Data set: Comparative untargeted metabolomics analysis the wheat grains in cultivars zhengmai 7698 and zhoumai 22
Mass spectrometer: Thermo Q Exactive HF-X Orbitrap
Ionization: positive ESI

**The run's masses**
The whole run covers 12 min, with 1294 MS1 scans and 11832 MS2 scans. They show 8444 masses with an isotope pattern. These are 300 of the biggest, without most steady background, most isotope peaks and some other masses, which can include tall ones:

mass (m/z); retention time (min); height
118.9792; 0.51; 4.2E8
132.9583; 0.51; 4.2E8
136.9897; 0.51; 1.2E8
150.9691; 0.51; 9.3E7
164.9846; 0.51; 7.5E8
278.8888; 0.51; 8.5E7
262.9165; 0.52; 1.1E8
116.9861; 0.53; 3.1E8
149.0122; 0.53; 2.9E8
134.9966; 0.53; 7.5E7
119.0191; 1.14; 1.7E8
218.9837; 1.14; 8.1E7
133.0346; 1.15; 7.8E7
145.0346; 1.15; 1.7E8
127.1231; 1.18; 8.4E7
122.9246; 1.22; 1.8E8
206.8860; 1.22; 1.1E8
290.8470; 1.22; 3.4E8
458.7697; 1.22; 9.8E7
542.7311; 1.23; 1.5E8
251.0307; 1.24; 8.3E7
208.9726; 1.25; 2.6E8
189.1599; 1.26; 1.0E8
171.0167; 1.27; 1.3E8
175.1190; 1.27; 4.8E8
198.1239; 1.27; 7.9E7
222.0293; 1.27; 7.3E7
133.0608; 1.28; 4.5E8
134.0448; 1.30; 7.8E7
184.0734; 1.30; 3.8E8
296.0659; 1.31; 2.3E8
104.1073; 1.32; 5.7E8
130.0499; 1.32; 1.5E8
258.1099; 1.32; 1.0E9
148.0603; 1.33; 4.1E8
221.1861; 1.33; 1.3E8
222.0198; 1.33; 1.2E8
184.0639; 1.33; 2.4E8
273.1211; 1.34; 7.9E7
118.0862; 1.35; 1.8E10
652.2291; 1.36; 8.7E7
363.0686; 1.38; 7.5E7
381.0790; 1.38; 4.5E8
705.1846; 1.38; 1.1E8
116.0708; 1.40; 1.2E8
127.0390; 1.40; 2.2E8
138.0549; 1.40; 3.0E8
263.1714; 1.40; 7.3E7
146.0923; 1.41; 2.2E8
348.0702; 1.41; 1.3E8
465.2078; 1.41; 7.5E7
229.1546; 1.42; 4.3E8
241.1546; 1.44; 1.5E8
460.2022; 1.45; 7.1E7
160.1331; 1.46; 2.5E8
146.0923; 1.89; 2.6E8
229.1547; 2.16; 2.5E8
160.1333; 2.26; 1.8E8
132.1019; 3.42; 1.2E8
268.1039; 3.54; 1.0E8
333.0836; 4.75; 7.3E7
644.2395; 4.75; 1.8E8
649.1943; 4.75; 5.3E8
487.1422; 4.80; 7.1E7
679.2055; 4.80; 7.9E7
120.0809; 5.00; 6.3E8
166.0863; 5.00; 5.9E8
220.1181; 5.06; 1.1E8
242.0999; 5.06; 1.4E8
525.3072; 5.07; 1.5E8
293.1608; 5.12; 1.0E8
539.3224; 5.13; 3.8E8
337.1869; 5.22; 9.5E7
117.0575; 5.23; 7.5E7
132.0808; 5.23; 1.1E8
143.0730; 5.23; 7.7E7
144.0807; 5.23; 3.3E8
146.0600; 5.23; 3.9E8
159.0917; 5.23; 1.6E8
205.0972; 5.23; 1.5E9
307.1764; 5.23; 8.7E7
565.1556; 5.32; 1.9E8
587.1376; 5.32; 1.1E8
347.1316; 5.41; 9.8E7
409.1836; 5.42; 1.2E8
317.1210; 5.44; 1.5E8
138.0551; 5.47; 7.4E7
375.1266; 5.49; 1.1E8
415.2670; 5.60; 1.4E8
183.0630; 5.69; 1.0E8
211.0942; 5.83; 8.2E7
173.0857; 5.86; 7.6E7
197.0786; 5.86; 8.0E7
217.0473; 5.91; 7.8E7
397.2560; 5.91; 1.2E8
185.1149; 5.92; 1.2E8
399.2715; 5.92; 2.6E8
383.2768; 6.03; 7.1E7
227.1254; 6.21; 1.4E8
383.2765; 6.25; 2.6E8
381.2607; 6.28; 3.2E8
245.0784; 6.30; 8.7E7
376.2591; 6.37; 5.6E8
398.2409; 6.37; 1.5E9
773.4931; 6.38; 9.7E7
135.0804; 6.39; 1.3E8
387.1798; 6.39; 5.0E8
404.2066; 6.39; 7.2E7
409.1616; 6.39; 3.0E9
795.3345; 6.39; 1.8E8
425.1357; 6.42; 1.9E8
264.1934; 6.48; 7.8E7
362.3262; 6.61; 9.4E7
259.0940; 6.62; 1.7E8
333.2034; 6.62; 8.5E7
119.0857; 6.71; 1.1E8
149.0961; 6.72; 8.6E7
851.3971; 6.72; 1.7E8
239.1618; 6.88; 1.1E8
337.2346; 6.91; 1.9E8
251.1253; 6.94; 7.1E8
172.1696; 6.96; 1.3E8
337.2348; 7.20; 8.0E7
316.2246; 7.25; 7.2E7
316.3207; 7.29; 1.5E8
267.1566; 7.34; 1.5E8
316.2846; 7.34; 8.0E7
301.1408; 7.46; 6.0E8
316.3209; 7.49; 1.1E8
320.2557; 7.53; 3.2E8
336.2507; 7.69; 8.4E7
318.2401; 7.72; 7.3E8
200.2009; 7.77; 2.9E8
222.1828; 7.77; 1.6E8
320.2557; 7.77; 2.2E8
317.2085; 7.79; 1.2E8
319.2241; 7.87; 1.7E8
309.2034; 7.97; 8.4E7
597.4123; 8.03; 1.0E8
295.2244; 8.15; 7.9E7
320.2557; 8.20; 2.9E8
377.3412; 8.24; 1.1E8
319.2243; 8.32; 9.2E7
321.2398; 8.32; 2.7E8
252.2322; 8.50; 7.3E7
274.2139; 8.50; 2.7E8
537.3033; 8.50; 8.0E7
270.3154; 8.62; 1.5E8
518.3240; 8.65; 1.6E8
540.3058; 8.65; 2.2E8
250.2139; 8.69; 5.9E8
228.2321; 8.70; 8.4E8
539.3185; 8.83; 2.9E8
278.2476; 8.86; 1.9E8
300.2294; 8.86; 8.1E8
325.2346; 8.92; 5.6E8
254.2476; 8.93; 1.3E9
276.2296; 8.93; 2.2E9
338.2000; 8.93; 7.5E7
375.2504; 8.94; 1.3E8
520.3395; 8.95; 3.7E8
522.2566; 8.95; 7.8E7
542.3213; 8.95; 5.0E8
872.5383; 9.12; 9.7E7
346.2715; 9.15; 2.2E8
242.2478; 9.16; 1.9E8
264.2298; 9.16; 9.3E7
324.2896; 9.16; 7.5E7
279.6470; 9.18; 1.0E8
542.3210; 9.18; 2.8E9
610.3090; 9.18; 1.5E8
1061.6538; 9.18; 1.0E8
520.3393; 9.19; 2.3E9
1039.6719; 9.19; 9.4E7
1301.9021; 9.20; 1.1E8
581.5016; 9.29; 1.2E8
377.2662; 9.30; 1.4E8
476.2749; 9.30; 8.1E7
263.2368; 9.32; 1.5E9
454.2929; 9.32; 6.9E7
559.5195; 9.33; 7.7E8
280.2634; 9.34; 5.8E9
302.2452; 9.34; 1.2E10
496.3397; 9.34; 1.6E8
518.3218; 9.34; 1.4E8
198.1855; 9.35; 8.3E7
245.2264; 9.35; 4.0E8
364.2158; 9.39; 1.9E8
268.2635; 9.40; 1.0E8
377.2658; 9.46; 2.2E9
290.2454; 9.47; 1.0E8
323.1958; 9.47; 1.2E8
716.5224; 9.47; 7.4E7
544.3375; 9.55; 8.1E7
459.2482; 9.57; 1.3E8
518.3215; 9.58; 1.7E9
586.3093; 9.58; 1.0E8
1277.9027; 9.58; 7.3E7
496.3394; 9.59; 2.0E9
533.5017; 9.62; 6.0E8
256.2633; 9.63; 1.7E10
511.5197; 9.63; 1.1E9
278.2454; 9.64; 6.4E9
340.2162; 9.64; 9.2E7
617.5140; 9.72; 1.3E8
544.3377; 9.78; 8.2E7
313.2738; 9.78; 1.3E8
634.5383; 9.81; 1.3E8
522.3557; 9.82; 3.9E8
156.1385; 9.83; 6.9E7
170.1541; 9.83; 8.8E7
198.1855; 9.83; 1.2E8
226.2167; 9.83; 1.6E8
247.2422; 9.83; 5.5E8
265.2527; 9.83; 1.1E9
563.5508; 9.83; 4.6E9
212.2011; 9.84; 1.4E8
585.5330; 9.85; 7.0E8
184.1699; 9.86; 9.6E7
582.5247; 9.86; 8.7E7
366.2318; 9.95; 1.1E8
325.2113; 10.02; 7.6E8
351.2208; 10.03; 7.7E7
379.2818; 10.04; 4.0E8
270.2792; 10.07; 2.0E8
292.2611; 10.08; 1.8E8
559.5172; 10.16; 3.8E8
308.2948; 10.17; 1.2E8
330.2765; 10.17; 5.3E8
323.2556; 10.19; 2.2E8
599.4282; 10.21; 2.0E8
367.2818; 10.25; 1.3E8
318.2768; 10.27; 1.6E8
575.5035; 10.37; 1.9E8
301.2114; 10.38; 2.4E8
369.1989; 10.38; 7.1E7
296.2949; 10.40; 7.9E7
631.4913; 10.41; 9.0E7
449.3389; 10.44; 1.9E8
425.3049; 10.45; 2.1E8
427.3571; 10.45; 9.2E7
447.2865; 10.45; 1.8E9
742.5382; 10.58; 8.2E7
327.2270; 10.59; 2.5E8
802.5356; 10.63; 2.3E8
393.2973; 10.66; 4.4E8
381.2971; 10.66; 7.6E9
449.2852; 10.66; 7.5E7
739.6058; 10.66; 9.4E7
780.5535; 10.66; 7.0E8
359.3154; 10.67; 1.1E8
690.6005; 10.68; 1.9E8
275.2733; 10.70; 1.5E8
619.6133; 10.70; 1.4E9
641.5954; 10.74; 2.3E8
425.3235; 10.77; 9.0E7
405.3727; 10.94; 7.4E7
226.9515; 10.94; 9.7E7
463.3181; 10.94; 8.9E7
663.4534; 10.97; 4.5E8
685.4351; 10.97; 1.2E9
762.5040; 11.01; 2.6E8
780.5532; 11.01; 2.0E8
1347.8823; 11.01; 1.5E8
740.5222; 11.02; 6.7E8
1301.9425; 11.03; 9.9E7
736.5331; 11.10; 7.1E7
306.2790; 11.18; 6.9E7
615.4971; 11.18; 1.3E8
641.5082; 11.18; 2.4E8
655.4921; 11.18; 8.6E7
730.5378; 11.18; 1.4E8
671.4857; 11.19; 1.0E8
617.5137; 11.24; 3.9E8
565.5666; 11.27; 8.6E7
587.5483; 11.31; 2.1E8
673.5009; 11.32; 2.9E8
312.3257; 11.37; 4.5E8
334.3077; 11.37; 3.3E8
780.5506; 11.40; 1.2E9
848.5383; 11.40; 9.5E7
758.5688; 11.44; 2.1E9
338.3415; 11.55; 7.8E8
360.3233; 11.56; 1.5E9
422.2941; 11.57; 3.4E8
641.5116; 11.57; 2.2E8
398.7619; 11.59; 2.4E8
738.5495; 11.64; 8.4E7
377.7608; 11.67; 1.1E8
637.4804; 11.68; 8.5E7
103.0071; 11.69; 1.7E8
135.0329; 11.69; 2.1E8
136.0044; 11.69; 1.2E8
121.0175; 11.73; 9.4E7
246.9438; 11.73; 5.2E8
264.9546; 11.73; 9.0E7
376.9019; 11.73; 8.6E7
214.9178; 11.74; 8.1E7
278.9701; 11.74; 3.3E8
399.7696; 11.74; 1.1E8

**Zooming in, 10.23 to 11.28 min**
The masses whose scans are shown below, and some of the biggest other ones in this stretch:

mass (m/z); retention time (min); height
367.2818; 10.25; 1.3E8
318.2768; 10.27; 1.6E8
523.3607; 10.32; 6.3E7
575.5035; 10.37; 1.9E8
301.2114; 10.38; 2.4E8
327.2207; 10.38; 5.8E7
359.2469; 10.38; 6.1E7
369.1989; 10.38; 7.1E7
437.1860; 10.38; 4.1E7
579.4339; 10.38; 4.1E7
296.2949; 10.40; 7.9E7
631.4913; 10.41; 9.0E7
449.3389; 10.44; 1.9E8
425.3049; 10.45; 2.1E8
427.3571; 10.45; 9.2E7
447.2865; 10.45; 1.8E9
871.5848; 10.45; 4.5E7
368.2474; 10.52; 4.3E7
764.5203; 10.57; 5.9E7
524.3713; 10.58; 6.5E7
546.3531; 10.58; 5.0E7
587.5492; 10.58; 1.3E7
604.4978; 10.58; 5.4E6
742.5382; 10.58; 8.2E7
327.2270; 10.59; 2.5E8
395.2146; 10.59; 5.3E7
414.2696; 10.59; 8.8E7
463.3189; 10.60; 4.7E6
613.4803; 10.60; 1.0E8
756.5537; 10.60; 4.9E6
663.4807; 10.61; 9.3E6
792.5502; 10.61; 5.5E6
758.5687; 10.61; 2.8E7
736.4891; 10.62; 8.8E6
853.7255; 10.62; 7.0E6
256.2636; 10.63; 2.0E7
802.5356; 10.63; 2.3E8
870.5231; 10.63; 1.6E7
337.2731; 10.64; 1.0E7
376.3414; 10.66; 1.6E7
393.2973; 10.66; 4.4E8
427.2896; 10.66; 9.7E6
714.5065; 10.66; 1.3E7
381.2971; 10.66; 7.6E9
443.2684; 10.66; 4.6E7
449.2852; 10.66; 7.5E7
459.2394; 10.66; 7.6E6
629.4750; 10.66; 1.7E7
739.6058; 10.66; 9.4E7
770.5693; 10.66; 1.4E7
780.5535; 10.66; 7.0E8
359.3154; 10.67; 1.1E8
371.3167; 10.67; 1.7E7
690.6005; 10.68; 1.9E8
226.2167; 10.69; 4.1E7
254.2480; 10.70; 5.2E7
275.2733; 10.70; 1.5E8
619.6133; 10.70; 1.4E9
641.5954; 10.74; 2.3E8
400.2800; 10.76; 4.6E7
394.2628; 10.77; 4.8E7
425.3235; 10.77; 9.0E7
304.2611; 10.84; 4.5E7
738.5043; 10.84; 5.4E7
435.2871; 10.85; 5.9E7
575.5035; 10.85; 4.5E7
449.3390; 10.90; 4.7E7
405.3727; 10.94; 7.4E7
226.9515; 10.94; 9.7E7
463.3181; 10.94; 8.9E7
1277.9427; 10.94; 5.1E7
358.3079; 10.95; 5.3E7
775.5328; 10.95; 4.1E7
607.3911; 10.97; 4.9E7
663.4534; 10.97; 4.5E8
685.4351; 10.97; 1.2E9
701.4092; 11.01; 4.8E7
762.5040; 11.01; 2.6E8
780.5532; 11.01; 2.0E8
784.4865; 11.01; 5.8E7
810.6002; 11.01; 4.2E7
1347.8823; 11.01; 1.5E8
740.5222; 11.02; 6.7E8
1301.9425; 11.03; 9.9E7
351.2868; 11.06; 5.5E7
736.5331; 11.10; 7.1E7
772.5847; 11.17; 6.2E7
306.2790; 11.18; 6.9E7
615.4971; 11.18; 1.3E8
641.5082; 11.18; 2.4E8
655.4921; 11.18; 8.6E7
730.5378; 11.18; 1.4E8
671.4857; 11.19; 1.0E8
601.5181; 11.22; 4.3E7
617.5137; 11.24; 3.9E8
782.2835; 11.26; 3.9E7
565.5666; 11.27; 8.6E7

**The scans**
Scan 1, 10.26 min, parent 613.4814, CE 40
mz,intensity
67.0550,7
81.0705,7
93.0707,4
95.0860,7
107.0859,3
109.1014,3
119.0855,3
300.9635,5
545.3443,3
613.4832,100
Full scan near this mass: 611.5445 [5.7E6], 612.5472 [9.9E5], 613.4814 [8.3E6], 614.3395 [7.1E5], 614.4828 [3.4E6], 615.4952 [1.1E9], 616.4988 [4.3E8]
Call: C39H65O5+; most likely C39H64O5 as [M+H]+. No structure assigned. Class: Glycerolipids. A better scan would help confirm this.
Peak assignments: 67.0550 = C5H7+; 81.0705 = C6H9+; 93.0707 = C7H9+; 95.0860 = C7H11+; 107.0859 = C8H11+; 109.1014 = C8H13+; 119.0855 = C9H11+; 613.4832 = C39H65O5+ (precursor)

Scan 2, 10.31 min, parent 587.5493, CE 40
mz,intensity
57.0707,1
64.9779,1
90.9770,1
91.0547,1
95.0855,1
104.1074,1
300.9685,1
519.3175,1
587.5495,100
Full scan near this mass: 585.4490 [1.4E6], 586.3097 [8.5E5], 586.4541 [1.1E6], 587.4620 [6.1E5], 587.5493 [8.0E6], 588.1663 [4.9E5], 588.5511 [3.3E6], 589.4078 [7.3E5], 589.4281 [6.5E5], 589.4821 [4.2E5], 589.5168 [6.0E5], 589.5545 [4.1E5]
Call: The ion is C36H72N2NaO2+. Another ion of the same compound would help confirm this.

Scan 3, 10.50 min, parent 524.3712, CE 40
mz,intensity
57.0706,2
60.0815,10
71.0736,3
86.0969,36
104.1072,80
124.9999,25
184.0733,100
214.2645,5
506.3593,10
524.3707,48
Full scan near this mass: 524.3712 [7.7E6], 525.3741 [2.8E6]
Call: [M+H]+ of LPC 18:0, C26H54NO7P (rule-based lipid annotation). Branching and the place of the chain on the backbone are not determined.
Peak assignments: 60.0815 = C3H10N+; 86.0969 = C5H12N+; 104.1072 = C5H14NO+; 124.9999 = C2H6O4P+; 184.0733 = C5H15NO4P+; 524.3707 = C26H55NO7P+ (precursor)

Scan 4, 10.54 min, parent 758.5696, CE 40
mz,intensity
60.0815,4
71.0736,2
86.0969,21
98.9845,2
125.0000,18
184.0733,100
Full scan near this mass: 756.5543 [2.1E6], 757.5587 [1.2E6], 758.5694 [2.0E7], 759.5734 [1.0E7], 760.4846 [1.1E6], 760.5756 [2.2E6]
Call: PC 34:2, C42H80NO8P, [M+H]+; phosphatidylcholine by its class-specific fragments.
Peak assignments: 86.0969 = C5H12N+; 125.0000 = C2H6O4P+; 184.0733 = C5H15NO4P+

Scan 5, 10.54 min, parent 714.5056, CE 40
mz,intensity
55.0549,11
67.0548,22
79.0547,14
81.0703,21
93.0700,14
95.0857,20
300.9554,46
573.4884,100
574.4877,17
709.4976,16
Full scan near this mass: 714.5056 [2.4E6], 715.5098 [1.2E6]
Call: [M+H]+ of PE 34:3, C39H72NO8P (rule-based lipid annotation).
Peak assignments: 55.0549 = C4H7+; 67.0548 = C5H7+; 79.0547 = C6H7+; 81.0703 = C6H9+; 93.0700 = C7H9+; 95.0857 = C7H11+; 573.4884 = C37H65O4+

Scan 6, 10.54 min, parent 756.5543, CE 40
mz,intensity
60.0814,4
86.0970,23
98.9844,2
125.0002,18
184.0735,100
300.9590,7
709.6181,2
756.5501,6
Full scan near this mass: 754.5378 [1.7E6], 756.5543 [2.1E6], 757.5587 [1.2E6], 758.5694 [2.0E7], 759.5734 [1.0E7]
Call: phosphatidylcholine; PC 34:3; C42H78NO8P; [M+H]+.
Peak assignments: 86.0970 = C5H12N+; 125.0002 = C2H6O4P+; 184.0735 = C5H15NO4P+; 756.5501 = C42H79NO8P+ (precursor)

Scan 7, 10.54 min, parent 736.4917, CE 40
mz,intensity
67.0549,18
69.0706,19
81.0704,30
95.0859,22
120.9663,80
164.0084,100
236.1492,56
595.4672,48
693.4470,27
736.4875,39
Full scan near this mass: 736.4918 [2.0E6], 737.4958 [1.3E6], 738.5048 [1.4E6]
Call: Comes out with scan 5, and together they fit one molecule, C39H72NO8P, as [M+H]+ there and [M+Na]+ here. The ion is then C39H72NNaO8P+.
Peak assignments: 67.0549 = C5H7+; 69.0706 = C5H9+; 81.0704 = C6H9+; 95.0859 = C7H11+; 164.0084 = C2H8NNaO4P+; 236.1492 = C10H22NO5+; 693.4470 = C37H67NaO8P+ (C2H5N lost); 736.4875 = C39H72NNaO8P+ (precursor)

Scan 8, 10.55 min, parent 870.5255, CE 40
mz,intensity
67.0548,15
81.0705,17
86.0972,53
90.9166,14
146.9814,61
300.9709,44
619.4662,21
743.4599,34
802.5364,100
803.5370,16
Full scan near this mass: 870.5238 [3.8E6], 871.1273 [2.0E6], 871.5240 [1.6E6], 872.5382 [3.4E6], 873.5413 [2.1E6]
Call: By mass alone: 86.0972 C5H12N+, 81.0705 C6H9+, 67.0548 C5H7+.

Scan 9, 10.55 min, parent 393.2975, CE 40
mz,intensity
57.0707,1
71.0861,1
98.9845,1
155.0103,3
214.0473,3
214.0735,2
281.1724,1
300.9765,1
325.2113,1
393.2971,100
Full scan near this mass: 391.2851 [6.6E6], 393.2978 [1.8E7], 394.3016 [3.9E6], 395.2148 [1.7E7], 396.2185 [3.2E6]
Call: C22H42NaO4+; most likely C22H42O4 as [M+Na]+. No structure assigned.

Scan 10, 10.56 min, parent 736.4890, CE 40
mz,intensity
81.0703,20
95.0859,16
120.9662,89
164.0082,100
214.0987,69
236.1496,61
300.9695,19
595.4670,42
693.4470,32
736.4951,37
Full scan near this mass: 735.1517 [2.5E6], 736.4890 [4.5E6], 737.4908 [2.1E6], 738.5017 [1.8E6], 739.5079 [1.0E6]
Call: Comes out with scan 5, and together they fit one molecule, C39H72NO8P, as [M+H]+ there and [M+Na]+ here. The ion is then C39H72NNaO8P+.
Peak assignments: 81.0703 = C6H9+; 95.0859 = C7H11+; 164.0082 = C2H8NNaO4P+; 214.0987 = C14H14O2+•; 236.1496 = C10H22NO5+; 693.4470 = C37H67NaO8P+ (C2H5N lost); 736.4951 = C39H72NNaO8P+ (precursor)

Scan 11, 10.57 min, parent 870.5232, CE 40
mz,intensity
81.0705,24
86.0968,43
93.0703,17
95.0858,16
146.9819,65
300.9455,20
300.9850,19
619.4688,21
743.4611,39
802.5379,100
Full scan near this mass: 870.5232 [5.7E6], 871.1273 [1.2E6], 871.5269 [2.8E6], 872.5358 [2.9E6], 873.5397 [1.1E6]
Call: By mass alone: 95.0858 C7H11+, 93.0703 C7H9+, 86.0968 C5H12N+, 81.0705 C6H9+.

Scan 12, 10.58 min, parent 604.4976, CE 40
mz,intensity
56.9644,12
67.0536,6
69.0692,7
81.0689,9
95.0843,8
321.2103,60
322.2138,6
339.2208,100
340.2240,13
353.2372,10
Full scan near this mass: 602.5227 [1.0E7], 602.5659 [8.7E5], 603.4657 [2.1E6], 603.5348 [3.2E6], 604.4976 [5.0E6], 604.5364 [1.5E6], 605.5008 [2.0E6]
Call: Formula candidates: C34H70NO5S+, score 0.45.

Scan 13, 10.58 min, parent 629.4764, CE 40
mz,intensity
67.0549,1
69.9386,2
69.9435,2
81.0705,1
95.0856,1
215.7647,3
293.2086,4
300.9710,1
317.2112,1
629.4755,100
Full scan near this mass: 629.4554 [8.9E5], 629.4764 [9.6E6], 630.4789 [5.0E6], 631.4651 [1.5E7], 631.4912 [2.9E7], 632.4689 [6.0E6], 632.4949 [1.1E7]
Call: Tentative composition C37H66NaO6+.
Peak assignments: 67.0549 = C5H7+; 81.0705 = C6H9+; 95.0856 = C7H11+; 293.2086 = C16H30NaO3+; 317.2112 = C20H29O3+; 629.4755 = C37H66NaO6+ (precursor)

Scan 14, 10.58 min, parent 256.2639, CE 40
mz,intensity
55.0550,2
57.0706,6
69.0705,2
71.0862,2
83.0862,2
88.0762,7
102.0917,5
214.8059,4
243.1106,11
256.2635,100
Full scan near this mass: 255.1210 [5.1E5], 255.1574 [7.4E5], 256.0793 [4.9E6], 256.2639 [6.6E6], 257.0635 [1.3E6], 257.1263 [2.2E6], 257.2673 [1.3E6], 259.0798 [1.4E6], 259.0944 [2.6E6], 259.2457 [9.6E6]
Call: The ion is C16H34NO+.
Peak assignments: 55.0550 = C4H7+; 57.0706 = C4H9+; 69.0705 = C5H9+; 71.0862 = C5H11+; 83.0862 = C6H11+; 88.0762 = C4H10NO+; 102.0917 = C5H12NO+; 256.2635 = C16H34NO+ (precursor)

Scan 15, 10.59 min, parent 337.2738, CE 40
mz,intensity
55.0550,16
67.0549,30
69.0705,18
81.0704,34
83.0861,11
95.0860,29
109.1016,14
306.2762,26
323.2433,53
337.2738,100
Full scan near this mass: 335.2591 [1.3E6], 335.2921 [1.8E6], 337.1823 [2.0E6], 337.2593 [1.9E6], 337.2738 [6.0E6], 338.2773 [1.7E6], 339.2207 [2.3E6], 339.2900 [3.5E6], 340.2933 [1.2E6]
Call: The ion is C21H37O3+.
Peak assignments: 55.0550 = C4H7+; 67.0549 = C5H7+; 69.0705 = C5H9+; 81.0704 = C6H9+; 83.0861 = C6H11+; 95.0860 = C7H11+; 109.1016 = C8H13+; 337.2738 = C21H37O3+ (precursor)

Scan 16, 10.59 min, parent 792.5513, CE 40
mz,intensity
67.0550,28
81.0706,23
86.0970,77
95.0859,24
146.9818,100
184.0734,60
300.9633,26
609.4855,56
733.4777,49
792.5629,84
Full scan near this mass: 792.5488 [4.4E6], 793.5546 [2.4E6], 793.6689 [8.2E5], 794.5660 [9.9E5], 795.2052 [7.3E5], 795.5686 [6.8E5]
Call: Tentative composition C43H80NNaO8P+.
Peak assignments: 67.0550 = C5H7+; 81.0706 = C6H9+; 86.0970 = C5H12N+; 95.0859 = C7H11+; 146.9818 = C2H5NaO4P+; 733.4777 = C40H71NaO8P+ (C3H9N lost); 792.5629 = C43H80NNaO8P+ (precursor)

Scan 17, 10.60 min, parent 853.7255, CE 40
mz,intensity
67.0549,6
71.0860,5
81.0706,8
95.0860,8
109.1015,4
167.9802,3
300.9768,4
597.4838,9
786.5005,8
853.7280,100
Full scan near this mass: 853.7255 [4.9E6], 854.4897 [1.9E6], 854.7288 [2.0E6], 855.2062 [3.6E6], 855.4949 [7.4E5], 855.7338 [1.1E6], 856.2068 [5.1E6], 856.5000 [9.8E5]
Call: Tentative composition C53H98NaO6+. Class: Glycerolipids.
Peak assignments: 67.0549 = C5H7+; 71.0860 = C5H11+; 81.0706 = C6H9+; 95.0860 = C7H11+; 109.1015 = C8H13+; 853.7280 = C53H98NaO6+ (precursor)

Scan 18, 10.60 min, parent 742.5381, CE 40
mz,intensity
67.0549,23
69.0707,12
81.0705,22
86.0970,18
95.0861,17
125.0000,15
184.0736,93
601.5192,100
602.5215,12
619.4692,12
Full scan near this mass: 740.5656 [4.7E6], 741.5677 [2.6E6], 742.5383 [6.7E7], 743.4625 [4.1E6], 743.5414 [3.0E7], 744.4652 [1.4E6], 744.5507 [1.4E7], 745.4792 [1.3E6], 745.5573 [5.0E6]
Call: The ion is C41H77NO8P+.
Peak assignments: 67.0549 = C5H7+; 69.0707 = C5H9+; 81.0705 = C6H9+; 86.0970 = C5H12N+; 95.0861 = C7H11+; 125.0000 = C2H6O4P+; 184.0736 = C5H15NO4P+; 601.5192 = C39H69O4+; 619.4692 = C34H68O7P+

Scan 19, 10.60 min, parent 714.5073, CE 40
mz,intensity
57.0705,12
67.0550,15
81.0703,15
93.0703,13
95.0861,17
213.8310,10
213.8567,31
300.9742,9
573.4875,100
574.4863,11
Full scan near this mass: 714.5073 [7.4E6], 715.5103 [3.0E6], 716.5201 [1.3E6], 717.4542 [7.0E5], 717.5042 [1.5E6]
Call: [M+H]+ of PE 34:3, C39H72NO8P (rule-based lipid annotation).
Peak assignments: 57.0705 = C4H9+; 67.0550 = C5H7+; 81.0703 = C6H9+; 93.0703 = C7H9+; 95.0861 = C7H11+; 573.4875 = C37H65O4+; 574.4863 = C36H64NO4+

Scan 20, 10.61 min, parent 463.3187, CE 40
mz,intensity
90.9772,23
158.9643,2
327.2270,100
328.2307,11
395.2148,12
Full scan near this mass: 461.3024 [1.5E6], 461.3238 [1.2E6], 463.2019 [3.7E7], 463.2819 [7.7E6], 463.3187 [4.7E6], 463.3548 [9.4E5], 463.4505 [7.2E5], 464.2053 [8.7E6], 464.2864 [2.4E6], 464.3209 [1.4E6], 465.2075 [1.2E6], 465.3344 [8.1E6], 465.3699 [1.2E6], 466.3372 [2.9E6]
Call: The ion is C29H44NaO3+. Another ion of the same compound would help confirm this. The spectrum may be mixed.

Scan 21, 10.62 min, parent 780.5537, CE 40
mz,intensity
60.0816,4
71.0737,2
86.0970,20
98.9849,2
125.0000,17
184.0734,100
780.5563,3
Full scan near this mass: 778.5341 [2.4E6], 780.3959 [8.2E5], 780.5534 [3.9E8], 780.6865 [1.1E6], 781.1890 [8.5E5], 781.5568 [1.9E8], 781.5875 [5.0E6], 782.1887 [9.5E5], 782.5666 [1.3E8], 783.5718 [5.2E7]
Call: phosphatidylcholine; PC 36:5; C44H78NO8P; [M+H]+.
Peak assignments: 86.0970 = C5H12N+; 125.0000 = C2H6O4P+; 184.0734 = C5H15NO4P+; 780.5563 = C44H79NO8P+ (precursor)

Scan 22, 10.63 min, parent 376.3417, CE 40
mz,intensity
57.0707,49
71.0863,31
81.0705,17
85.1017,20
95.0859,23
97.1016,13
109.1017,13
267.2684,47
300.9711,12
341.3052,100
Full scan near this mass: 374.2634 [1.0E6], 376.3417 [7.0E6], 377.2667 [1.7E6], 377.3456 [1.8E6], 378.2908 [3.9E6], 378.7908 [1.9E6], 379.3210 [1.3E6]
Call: [M+NH4]+ of C21H42O4. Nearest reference: MG 18:0; the fit is partial. The spectrum gives chain length, not branching or attachment site.
Peak assignments: 71.0863 = C5H11+; 81.0705 = C6H9+; 85.1017 = C6H13+; 95.0859 = C7H11+; 97.1016 = C7H13+; 109.1017 = C8H13+; 267.2684 = C18H35O+; 341.3052 = C21H41O3+ (H2O + NH3 lost)

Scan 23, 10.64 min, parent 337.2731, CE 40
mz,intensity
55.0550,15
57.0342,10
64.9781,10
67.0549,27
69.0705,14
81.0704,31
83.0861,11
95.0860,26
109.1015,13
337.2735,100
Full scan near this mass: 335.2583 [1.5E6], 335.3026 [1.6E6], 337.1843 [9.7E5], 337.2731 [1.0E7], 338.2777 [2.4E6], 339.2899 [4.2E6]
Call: The ion is C21H37O3+.
Peak assignments: 55.0550 = C4H7+; 57.0342 = C3H5O+; 67.0549 = C5H7+; 69.0705 = C5H9+; 81.0704 = C6H9+; 83.0861 = C6H11+; 95.0860 = C7H11+; 109.1015 = C8H13+; 337.2735 = C21H37O3+ (precursor)

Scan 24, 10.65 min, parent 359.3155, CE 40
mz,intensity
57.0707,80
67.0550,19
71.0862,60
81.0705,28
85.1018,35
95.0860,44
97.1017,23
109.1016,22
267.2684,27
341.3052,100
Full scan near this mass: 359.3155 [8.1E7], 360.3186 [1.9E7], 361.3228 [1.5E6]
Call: Appears at about the same time as scan 22, and together they fit one molecule, C21H42O4, as [M+NH4]+ there and [M+H]+ here. Lipid MG 18:0 (C21H42O4, [M+H]+), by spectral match.
Peak assignments: 57.0707 = C4H9+; 67.0550 = C5H7+; 71.0862 = C5H11+; 81.0705 = C6H9+; 85.1018 = C6H13+; 95.0860 = C7H11+; 97.1017 = C7H13+; 109.1016 = C8H13+; 267.2684 = C18H35O+ (C3H8O3 lost); 341.3052 = C21H41O3+ (H2O lost)

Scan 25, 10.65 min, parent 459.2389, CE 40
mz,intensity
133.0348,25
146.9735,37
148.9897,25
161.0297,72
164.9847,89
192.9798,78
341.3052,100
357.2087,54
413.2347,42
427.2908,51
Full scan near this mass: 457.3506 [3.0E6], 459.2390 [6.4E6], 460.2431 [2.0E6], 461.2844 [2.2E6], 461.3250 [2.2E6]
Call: Neutral losses: CH2O2 to 413.2347.

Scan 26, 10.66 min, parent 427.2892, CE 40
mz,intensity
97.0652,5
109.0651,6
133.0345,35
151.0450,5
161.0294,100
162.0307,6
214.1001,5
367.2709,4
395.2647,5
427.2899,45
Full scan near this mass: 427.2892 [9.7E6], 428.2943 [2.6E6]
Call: By mass alone: 109.0651 C7H9O+, 97.0652 C6H9O+.

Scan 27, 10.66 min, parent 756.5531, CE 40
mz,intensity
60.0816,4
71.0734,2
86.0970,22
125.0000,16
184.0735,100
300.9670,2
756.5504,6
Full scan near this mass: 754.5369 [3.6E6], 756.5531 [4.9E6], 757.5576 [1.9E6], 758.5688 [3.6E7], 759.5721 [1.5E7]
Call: phosphatidylcholine; PC 34:3; C42H78NO8P; [M+H]+.
Peak assignments: 86.0970 = C5H12N+; 125.0000 = C2H6O4P+; 184.0735 = C5H15NO4P+; 756.5504 = C42H79NO8P+ (precursor)

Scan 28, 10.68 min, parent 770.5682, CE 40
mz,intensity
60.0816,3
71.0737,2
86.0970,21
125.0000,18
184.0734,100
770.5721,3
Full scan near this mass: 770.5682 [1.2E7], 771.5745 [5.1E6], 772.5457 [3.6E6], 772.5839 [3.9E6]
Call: The ion is C43H81NO8P+. Class: Glycerophospholipids.
Peak assignments: 86.0970 = C5H12N+; 125.0000 = C2H6O4P+; 184.0734 = C5H15NO4P+; 770.5721 = C43H81NO8P+ (precursor)

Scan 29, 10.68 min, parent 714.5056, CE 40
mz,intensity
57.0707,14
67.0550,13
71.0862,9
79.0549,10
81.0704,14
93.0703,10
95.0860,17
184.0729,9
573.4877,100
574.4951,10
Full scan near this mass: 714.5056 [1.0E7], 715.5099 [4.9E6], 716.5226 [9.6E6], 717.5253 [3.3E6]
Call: The ion is C39H73NO8P+. Class: Glycerophospholipids.
Peak assignments: 57.0707 = C4H9+; 67.0550 = C5H7+; 71.0862 = C5H11+; 79.0549 = C6H7+; 81.0704 = C6H9+; 93.0703 = C7H9+; 95.0860 = C7H11+; 184.0729 = C5H15NO4P+; 573.4877 = C37H65O4+; 574.4951 = C33H69NO4P+

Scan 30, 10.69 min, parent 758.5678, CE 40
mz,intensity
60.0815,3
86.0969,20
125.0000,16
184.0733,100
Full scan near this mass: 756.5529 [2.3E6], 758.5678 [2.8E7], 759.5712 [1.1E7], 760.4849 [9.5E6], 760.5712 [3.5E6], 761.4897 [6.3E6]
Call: Lipid: PC 34:2 (C42H80NO8P, [M+H]+).
Peak assignments: 86.0969 = C5H12N+; 125.0000 = C2H6O4P+; 184.0733 = C5H15NO4P+

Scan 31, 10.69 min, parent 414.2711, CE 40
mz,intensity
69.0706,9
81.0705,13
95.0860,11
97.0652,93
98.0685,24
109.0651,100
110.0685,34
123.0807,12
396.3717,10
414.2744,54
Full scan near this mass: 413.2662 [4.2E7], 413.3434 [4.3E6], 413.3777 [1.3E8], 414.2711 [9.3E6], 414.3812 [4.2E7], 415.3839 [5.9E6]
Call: By mass alone: 123.0807 C8H11O+, 109.0651 C7H9O+, 97.0652 C6H9O+, 95.0860 C7H11+, 81.0705 C6H9+, 69.0706 C5H9+. The spectrum may be mixed.

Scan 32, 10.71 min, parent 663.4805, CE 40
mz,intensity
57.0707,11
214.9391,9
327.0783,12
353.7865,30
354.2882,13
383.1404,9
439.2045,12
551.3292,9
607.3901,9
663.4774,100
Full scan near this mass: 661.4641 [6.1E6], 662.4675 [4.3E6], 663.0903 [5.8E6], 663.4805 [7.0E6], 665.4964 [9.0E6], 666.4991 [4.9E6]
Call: By mass alone: 57.0707 C4H9+.

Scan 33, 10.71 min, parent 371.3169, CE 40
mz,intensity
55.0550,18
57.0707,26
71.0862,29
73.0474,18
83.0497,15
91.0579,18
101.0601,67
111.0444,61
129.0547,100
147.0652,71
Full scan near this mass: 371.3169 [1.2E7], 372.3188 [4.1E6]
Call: Appears at about the same time as scan 9, and the two masses fit one molecule, C22H42O4, as [M+Na]+ there and [M+H]+ here. C22H42O4, [M+H]+: Di(2-ethylhexyl) adipate or an isomer (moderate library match). CCCCC(CC)COC(=O)CCCCC(=O)OCC(CC)CCCC.
Peak assignments: 55.0550 = C4H7+; 57.0707 = C4H9+; 71.0862 = C5H11+; 83.0497 = C5H7O+; 101.0601 = C5H9O2+; 111.0444 = C6H7O2+; 129.0547 = C6H9O3+; 147.0652 = C6H11O4+

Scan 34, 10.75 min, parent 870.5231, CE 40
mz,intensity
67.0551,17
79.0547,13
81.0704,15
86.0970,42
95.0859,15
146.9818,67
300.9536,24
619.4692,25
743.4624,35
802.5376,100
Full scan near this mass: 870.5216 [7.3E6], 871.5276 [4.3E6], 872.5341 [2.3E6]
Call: By mass alone: 95.0859 C7H11+, 86.0970 C5H12N+, 81.0704 C6H9+, 79.0547 C6H7+, 67.0551 C5H7+.

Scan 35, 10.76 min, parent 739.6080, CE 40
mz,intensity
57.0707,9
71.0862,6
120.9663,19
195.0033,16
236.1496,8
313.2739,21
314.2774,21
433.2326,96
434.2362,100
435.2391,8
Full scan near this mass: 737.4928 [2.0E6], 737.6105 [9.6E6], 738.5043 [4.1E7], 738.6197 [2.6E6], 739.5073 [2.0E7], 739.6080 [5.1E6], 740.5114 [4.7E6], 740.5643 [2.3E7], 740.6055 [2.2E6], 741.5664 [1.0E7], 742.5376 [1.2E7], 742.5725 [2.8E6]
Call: Tentative composition C42H84NaO8+. Some main peaks are unassigned, so the spectrum may be mixed. The spectrum may be mixed.

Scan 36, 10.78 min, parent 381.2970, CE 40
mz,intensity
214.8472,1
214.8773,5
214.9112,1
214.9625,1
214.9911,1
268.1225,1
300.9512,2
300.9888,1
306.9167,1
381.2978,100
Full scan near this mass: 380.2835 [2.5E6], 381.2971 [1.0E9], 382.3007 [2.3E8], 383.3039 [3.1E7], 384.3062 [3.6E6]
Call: Elutes with scan 24, and together they fit one molecule, C21H42O4, as [M+H]+ there and [M+Na]+ here. That would make the ion C21H42NaO4+.

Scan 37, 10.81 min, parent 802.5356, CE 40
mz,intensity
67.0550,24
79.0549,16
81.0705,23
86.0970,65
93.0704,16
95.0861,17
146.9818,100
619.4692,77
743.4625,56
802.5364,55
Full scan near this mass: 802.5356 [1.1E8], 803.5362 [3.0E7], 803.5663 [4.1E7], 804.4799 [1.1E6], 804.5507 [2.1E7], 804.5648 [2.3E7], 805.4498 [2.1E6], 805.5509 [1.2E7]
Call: Appears at about the same time as scan 21, and together they fit one molecule, C44H78NO8P, as [M+H]+ there and [M+Na]+ here. The ion is then C44H78NNaO8P+.
Peak assignments: 67.0550 = C5H7+; 79.0549 = C6H7+; 81.0705 = C6H9+; 86.0970 = C5H12N+; 93.0704 = C7H9+; 95.0861 = C7H11+; 146.9818 = C2H5NaO4P+; 743.4625 = C41H69NaO8P+ (C3H9N lost); 802.5364 = C44H78NNaO8P+ (precursor)

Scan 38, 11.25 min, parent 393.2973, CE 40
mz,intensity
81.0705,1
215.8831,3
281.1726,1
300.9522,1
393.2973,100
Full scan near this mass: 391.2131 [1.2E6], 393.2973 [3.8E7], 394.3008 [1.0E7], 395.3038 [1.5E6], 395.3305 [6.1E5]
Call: This mass peaks at the same time as that of scan 33, and the two masses fit one molecule, C22H42O4, as [M+H]+ there and [M+Na]+ here. So this ion is probably C22H42NaO4+.

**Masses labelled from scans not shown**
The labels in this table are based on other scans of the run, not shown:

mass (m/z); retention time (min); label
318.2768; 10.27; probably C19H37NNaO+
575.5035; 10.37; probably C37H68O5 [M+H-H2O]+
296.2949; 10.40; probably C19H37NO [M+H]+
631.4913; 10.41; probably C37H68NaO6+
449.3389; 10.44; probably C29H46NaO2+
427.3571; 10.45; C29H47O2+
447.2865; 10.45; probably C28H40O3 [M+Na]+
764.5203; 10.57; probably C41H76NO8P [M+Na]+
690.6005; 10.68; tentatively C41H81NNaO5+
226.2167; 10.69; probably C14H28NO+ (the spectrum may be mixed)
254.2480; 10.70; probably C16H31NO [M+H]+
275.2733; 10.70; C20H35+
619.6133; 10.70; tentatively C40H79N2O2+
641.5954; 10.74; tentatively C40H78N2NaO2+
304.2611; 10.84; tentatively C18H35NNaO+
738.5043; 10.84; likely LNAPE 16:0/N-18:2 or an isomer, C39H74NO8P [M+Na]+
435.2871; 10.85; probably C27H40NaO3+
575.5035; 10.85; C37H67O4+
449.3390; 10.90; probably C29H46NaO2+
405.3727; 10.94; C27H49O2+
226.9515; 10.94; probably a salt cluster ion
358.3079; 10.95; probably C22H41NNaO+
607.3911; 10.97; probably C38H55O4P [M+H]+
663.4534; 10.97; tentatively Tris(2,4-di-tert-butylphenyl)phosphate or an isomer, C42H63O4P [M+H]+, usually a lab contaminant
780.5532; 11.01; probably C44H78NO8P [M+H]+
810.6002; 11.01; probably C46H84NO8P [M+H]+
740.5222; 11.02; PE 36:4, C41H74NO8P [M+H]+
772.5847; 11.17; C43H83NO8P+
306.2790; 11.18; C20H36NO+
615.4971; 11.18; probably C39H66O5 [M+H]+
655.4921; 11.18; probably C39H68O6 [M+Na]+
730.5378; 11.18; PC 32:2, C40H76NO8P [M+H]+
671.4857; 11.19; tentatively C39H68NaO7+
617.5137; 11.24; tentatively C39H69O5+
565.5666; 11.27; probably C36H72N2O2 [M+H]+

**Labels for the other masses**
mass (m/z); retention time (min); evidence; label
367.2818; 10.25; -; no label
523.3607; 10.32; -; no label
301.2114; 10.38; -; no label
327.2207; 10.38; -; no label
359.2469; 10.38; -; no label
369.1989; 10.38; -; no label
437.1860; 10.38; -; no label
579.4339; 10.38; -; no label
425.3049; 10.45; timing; probably [M+H]+ of the molecule that gives 447.2865 (C28H40O3)
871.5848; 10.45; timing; probably [2M+Na]+ of the molecule that gives 447.2865 (C28H40O3)
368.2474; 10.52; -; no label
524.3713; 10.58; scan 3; LPC 18:0, C26H54NO7P [M+H]+
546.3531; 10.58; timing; probably [M+Na]+ of the molecule that gives 524.3713 (LPC 18:0)
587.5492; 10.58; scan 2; probably C36H72N2NaO2+
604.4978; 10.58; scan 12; no label
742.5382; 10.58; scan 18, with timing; probably [M+H]+ of the molecule that gives 764.5203 (C41H76NO8P)
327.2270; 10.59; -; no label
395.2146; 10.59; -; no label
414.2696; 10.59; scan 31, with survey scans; probably an isotope peak of 413.2661
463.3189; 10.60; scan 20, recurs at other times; probably C29H44NaO3+ (the spectrum may be mixed) (perhaps background, or a peak's tail)
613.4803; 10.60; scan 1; probably C39H64O5 [M+H]+
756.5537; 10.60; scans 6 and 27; PC 34:3, C42H78NO8P [M+H]+
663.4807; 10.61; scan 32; no label
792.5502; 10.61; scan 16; tentatively C43H80NNaO8P+
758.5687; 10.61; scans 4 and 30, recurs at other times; PC 34:2, C42H80NO8P [M+H]+ (perhaps background, or a peak's tail)
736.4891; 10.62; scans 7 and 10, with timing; probably [M+Na]+ of the molecule that gives 714.5065 (PE 34:3)
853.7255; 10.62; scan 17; tentatively C53H98NaO6+
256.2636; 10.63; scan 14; C16H34NO+
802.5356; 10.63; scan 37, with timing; probably [M+Na]+ of the molecule that gives 780.5535 (PC 36:5)
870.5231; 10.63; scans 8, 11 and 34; no label
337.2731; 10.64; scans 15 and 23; C21H37O3+
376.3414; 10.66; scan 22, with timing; probably [M+NH4]+ of the molecule that gives 359.3154 (putatively MG 18:0)
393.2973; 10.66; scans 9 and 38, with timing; probably [M+Na]+ of the molecule that gives 371.3167 (tentatively Di(2-ethylhexyl) adipate or an isomer), usually a lab contaminant
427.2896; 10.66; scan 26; no label
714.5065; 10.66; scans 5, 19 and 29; PE 34:3, C39H72NO8P [M+H]+
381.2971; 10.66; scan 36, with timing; probably [M+Na]+ of the molecule that gives 359.3154 (putatively MG 18:0)
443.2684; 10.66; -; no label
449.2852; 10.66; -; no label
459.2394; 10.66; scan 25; no label
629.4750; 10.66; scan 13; tentatively C37H66NaO6+
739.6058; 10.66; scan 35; tentatively C42H84NaO8+ (the spectrum may be mixed)
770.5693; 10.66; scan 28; C43H81NO8P+
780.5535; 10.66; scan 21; PC 36:5, C44H78NO8P [M+H]+
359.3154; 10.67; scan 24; putatively MG 18:0, C21H42O4 [M+H]+
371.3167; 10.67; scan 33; tentatively Di(2-ethylhexyl) adipate or an isomer, C22H42O4 [M+H]+, usually a lab contaminant
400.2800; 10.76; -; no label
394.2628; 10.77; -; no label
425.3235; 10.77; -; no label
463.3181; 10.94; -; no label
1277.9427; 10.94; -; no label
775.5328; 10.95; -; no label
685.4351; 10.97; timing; probably [M+Na]+ of the molecule that gives 663.4534 (tentatively Tris(2,4-di-tert-butylphenyl)phosphate or an isomer), usually a lab contaminant
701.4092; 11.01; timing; probably [M+K]+ of the molecule that gives 663.4534 (tentatively Tris(2,4-di-tert-butylphenyl)phosphate or an isomer), usually a lab contaminant
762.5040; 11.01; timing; probably [M+Na]+ of the molecule that gives 740.5222 (PE 36:4)
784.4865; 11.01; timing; probably [M+2Na-H]+ of the molecule that gives 740.5222 (PE 36:4)
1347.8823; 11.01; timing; probably [2M+Na]+ of the molecule that gives 663.4534 (tentatively Tris(2,4-di-tert-butylphenyl)phosphate or an isomer), usually a lab contaminant
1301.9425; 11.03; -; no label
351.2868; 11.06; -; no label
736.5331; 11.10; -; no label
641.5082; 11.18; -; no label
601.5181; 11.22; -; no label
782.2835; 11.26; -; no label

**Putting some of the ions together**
- At 10.45 min, 3 masses probably come from one molecule, C28H40O3: 447.2865 [M+Na]+, 425.3049 [M+H]+ and 871.5848 [2M+Na]+.
- At 10.57 min, 2 masses probably come from one molecule, C41H76NO8P: 764.5203 [M+Na]+ and 742.5382 [M+H]+.
- At 10.58 min, 2 masses probably come from one molecule, LPC 18:0 (C26H54NO7P): 524.3713 [M+H]+ and 546.3531 [M+Na]+.
- At 10.66 min, 2 masses probably come from one molecule, PE 34:3 (C39H72NO8P): 714.5065 [M+H]+ and 736.4891 [M+Na]+.
- At 10.66 min, 2 masses probably come from one molecule, PC 36:5 (C44H78NO8P): 780.5535 [M+H]+ and 802.5356 [M+Na]+.
- At 10.67 min, 3 masses probably come from one molecule, putatively MG 18:0 (C21H42O4): 359.3154 [M+H]+, 381.2971 [M+Na]+ and 376.3414 [M+NH4]+.
- At 10.67 min, 2 masses probably come from one molecule, tentatively Di(2-ethylhexyl) adipate or an isomer (C22H42O4), usually a lab contaminant: 371.3167 [M+H]+ and 393.2973 [M+Na]+.
- At 10.97 min, 4 masses probably come from one molecule, tentatively Tris(2,4-di-tert-butylphenyl)phosphate or an isomer (C42H63O4P), usually a lab contaminant: 663.4534 [M+H]+, 685.4351 [M+Na]+, 701.4092 [M+K]+ and 1347.8823 [2M+Na]+.
- At 11.02 min, 3 masses probably come from one molecule, PE 36:4 (C41H74NO8P): 740.5222 [M+H]+, 762.5040 [M+Na]+ and 784.4865 [M+2Na-H]+.